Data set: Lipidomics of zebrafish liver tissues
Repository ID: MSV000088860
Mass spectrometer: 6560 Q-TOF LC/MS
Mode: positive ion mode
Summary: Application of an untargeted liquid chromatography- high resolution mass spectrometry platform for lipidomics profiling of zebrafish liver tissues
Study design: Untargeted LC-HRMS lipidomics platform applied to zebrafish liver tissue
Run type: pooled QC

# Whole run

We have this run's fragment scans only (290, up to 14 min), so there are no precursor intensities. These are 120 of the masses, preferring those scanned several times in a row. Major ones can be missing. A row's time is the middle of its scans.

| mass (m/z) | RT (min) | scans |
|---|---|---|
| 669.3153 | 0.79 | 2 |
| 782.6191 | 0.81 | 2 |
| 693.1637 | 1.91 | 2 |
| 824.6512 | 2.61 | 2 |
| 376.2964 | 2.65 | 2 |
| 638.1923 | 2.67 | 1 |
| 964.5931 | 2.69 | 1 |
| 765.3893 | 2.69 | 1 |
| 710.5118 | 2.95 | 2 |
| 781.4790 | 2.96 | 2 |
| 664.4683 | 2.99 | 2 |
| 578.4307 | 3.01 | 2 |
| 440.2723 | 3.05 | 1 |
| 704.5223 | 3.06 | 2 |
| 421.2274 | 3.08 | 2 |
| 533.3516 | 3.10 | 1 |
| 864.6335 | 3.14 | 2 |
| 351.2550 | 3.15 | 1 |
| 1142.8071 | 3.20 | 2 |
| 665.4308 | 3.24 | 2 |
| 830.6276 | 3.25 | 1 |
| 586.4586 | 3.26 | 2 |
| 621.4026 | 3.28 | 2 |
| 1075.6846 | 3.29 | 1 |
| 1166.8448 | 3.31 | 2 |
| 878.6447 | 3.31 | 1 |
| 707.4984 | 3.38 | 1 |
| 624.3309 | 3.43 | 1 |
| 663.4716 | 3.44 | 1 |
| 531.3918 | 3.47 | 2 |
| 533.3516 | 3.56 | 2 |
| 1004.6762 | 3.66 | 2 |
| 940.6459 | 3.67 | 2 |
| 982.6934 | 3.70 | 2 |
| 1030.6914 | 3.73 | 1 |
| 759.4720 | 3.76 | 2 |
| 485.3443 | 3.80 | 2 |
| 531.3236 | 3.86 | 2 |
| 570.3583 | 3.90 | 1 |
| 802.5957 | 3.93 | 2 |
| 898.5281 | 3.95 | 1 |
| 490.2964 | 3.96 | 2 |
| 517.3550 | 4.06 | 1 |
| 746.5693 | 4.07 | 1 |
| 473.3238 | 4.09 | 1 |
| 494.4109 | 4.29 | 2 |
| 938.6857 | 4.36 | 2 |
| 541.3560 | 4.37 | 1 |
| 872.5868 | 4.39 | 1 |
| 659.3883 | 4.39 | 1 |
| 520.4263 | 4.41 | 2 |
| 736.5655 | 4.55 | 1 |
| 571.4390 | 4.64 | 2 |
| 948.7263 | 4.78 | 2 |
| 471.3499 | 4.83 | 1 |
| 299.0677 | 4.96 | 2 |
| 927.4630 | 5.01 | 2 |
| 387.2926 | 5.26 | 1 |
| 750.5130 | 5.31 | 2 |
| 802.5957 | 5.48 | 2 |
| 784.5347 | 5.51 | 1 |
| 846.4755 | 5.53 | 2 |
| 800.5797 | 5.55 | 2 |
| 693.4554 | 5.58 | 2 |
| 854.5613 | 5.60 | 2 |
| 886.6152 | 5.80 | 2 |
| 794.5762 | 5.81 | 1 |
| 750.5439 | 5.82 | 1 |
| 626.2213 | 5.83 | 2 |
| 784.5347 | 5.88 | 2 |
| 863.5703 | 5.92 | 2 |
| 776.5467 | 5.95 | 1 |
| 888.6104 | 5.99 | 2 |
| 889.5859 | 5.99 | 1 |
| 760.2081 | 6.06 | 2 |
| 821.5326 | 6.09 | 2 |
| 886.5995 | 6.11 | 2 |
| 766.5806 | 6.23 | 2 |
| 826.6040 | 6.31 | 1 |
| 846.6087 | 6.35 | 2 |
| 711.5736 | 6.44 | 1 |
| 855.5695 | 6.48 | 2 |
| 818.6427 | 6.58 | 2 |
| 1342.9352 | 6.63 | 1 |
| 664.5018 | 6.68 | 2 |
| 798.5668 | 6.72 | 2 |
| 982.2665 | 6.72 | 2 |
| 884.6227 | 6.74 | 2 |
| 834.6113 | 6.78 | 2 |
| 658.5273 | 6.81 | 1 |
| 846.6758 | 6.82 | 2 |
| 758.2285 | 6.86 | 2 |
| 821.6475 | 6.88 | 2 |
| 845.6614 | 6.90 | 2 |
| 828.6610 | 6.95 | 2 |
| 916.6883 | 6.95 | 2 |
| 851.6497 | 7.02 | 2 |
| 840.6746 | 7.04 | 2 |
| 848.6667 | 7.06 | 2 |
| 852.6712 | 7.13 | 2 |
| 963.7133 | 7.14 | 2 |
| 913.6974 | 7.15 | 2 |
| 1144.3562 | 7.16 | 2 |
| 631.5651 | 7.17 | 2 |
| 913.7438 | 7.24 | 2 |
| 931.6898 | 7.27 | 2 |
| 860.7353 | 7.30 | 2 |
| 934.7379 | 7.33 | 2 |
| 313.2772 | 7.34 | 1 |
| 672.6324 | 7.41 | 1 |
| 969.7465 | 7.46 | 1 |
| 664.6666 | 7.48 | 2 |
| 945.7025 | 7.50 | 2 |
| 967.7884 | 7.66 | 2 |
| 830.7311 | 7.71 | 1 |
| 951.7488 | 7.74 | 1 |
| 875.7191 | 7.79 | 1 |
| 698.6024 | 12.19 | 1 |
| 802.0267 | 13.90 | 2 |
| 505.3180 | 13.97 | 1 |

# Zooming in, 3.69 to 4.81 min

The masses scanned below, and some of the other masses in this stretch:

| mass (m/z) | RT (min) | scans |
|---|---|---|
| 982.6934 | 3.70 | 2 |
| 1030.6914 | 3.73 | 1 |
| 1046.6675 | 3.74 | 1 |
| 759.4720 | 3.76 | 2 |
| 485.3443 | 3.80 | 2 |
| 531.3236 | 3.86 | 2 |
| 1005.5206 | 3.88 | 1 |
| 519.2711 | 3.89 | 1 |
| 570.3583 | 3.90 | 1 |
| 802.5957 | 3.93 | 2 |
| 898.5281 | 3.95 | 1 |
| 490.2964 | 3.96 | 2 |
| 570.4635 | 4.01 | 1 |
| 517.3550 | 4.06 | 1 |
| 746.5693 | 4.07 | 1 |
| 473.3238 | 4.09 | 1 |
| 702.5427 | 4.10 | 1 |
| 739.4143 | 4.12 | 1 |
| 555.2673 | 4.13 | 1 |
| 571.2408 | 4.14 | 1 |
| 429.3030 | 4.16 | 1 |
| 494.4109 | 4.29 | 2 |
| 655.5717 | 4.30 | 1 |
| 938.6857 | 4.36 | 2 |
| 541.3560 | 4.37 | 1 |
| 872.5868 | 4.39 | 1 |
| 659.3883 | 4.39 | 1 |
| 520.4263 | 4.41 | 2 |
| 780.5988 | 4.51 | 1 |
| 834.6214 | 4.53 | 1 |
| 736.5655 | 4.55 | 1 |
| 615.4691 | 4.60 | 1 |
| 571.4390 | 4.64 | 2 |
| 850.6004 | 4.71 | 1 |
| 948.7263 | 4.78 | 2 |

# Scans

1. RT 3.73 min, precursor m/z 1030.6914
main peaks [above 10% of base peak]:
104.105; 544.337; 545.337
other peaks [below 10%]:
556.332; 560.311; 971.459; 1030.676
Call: Best ion formula, uncertain: C48H103N3NaO14P2+. This ion alone may not settle the call. Some main peaks are unassigned, so the spectrum may be mixed.

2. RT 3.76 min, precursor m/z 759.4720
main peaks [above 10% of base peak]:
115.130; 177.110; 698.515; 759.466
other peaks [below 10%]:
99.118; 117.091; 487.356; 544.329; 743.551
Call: Best ion formula, uncertain: C38H72KO12+. This ion alone may not settle the call.

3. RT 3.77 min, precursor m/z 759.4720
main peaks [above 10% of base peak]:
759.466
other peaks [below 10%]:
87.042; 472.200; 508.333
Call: Best ion formula, uncertain: C38H72KO12+. This ion alone may not settle the call.

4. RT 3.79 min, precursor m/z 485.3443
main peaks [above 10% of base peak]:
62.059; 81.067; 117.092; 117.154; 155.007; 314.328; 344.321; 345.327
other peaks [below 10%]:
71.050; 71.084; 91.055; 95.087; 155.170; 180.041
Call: Precursor loses C2H8NO4P to 344.321. Fragments with one fitting formula: 117.092 C6H13O2+, 91.055 C7H7+.

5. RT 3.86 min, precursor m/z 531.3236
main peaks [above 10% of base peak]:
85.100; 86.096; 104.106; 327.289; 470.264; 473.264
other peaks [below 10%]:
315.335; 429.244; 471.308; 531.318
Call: Fragments with one fitting formula: 104.106 C5H14NO+, 86.096 C5H12N+, 85.100 C6H13+.

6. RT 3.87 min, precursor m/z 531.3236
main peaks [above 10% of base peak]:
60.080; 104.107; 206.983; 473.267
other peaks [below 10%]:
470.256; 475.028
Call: Fragments with one fitting formula: 104.107 C5H14NO+, 60.080 C3H10N+.

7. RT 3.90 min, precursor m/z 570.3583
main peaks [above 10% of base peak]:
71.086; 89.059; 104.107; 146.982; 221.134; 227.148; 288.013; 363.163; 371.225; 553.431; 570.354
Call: Ion formula C28H54NNaO7P+; adduct and structure open. A better scan would help confirm this.

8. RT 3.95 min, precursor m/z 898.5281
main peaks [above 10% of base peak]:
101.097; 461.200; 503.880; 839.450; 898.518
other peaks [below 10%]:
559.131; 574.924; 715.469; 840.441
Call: Best ion formula, uncertain: C48H78NNaO11P+. A better scan would help confirm this. Confidence 0.72.
Peak assignments: 101.097 C6H13O+; 559.131 C25H29NaO11P+; 839.450 C45H69NaO11P+ loss of C3H9N; 840.441 C44H68NNaO11P+ loss of C4H10; 898.518 C48H78NNaO11P+ precursor
Possible structures for C48H78NO11P [M+Na]+ (probability): CCC=CCC(O)C=CC=CC=CC(O)CC=CCC=CCCC(=O)OCC(COP(=O)([O-])OCC[N+](C)(C)C)OC(=O)CCCCCCCCc1oc(CCC)c(C)c1C: 0.13; CCC=CCC(O)C=CC=CC=CC(O)CC=CCC=CCCC(=O)OC(COC(=O)CCCCCCCCc1oc(CCC)c(C)c1C)COP(=O)([O-])OCC[N+](C)(C)C: 0.06; CCC=CCC(O)C=CC=CCC=CC=CC(O)C=CCCCC(=O)OC(COC(=O)CCCCCCCCc1oc(CCC)c(C)c1C)COP(=O)([O-])OCC[N+](C)(C)C: 0.05; CCC=CCC(O)C=CC=CCC=CC=CC(O)C=CCCCC(=O)OCC(COP(=O)([O-])OCC[N+](C)(C)C)OC(=O)CCCCCCCCc1oc(CCC)c(C)c1C: 0.04; CCC=CCC=CCC=CCC=CCC=CCCCC(=O)OCC(COP(=O)([O-])OCC[N+](C)(C)C)OC(=O)CCCC=CCC1C(=O)CC(O)C1C=CC(O)CCCCC: 0.03; not listed: 0.69

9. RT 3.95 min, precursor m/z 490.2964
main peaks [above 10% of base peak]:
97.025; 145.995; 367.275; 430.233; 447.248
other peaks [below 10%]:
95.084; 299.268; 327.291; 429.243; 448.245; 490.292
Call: A weak lead: LPE 17:0, C22H46NO7P, [M+Na]+. Confidence 0.91.
Peak assignments: 97.025 C3H6NaO2+; 327.291 C20H39O3+; 430.233 C19H38NNaO6P+ loss of C3H8O; 447.248 C20H41NaO7P+ loss of C2H5N; 490.292 C22H46NNaO7P+ precursor

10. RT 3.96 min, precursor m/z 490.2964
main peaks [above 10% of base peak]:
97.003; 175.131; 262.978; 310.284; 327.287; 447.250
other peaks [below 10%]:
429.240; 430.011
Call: A weak lead: LPE 17:0, C22H46NO7P, [M+Na]+.

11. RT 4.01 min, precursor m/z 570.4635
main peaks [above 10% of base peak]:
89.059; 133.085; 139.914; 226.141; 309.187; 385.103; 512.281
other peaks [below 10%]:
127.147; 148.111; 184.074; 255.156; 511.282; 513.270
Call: Fragments with one fitting formula: 148.111 C10H14N+, 89.059 C4H9O2+.

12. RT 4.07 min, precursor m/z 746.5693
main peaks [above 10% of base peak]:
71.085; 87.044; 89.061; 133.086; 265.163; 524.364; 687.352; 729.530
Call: Ion C37H80NO13+, likely [M+NH4]+ of C37H76O13; structure open.

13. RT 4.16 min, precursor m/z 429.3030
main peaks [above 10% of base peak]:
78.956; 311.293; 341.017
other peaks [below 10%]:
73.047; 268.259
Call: Best ion formula, uncertain: C27H41O4+.

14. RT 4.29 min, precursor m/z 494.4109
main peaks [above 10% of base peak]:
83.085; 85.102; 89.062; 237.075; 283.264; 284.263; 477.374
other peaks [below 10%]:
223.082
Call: Ion formula C26H56NO7+; adduct and structure open. Some main peaks are unassigned, so the spectrum may be mixed.

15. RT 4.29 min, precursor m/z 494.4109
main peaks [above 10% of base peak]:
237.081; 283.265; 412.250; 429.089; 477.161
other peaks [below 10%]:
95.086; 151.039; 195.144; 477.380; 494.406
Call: Ion formula C26H56NO7+; adduct and structure open. A better scan would help confirm this. Some main peaks are unassigned, so the spectrum may be mixed.

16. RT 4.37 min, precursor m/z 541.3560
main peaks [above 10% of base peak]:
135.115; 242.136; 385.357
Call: Best ion formula, uncertain: C28H54KO7+. This ion alone may not settle the call.

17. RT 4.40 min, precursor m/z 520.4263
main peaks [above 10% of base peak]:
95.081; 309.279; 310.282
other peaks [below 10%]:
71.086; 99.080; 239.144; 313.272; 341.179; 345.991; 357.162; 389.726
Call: Ion C28H58NO7+, likely [M+NH4]+ of C28H54O7; structure open. Some main peaks are unassigned, so the spectrum may be mixed.

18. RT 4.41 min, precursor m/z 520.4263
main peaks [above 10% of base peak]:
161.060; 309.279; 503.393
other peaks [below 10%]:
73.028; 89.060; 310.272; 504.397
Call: Ion C28H58NO7+, likely [M+NH4]+ of C28H54O7; structure open. Some main peaks are unassigned, so the spectrum may be mixed.

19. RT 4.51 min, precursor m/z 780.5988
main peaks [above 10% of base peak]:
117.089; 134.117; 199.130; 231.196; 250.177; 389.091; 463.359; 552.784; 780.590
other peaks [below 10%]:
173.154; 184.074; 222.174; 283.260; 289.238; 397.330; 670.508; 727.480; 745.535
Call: Fragments with one fitting formula: 173.154 C10H21O2+, 134.117 C6H16NO2+.

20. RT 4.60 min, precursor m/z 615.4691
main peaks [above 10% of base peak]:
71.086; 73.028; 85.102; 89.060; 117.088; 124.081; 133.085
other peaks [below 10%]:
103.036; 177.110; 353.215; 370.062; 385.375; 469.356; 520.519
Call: Fragments with one fitting formula: 89.060 C4H9O2+, 85.102 C6H13+, 73.028 C3H5O2+, 71.086 C5H11+.

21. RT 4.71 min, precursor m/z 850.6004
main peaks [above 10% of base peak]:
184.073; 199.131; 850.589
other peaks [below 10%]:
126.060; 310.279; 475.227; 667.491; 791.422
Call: Likely the lipid PC 40:6;O (C48H84NO9P, [M+H]+). Confidence 0.75.
Peak assignments: 184.073 C5H15NO4P+; 850.589 C48H85NO9P+ precursor

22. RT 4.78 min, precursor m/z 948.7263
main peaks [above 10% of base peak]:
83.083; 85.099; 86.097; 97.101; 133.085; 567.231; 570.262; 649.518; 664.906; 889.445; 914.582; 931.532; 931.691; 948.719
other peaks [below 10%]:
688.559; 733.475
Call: Precursor loses NH3 to 931.691. Fragments with one fitting formula: 97.101 C7H13+, 86.097 C5H12N+.

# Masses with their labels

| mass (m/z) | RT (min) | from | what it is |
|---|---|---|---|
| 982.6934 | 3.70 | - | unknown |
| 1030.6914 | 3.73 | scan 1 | tentatively C48H103N3NaO14P2+ (the spectrum may be mixed) |
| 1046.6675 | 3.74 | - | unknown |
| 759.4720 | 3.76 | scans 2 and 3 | tentatively C38H72KO12+ |
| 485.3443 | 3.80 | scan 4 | unknown |
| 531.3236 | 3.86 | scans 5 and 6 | unknown |
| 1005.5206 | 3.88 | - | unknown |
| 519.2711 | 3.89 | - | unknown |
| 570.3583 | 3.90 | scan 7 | probably C28H54NNaO7P+ |
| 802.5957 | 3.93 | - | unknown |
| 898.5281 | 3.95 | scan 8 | tentatively C48H78NNaO11P+ |
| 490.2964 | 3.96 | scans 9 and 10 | tentatively LPE 17:0, C22H46NO7P [M+Na]+ |
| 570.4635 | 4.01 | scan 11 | unknown |
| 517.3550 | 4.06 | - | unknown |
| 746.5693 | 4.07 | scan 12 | probably C37H76O13 [M+NH4]+ |
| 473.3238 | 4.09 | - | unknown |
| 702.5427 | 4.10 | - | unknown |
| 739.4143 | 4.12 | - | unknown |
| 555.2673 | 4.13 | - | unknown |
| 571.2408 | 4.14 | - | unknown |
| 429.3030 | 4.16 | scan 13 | tentatively C27H41O4+ |
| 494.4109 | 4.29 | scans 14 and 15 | probably C26H56NO7+ (the spectrum may be mixed) |
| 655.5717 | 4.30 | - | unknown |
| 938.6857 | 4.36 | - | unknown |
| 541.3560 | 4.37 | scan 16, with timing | probably [M+K]+ of the molecule that gives 520.4263 (C28H54O7) |
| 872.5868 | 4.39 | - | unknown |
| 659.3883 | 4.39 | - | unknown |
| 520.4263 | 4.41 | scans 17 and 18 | probably C28H54O7 [M+NH4]+ (the spectrum may be mixed) |
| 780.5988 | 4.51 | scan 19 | unknown |
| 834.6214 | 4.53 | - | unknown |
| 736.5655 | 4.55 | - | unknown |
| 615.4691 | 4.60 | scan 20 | unknown |
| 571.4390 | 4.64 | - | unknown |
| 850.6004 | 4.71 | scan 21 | likely PC 40:6;O, C48H84NO9P [M+H]+ |
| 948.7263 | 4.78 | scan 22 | unknown |

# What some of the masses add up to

- At 4.41 min, 2 masses probably come from one molecule, C28H54O7: 520.4263 [M+NH4]+ and 541.3560 [M+K]+.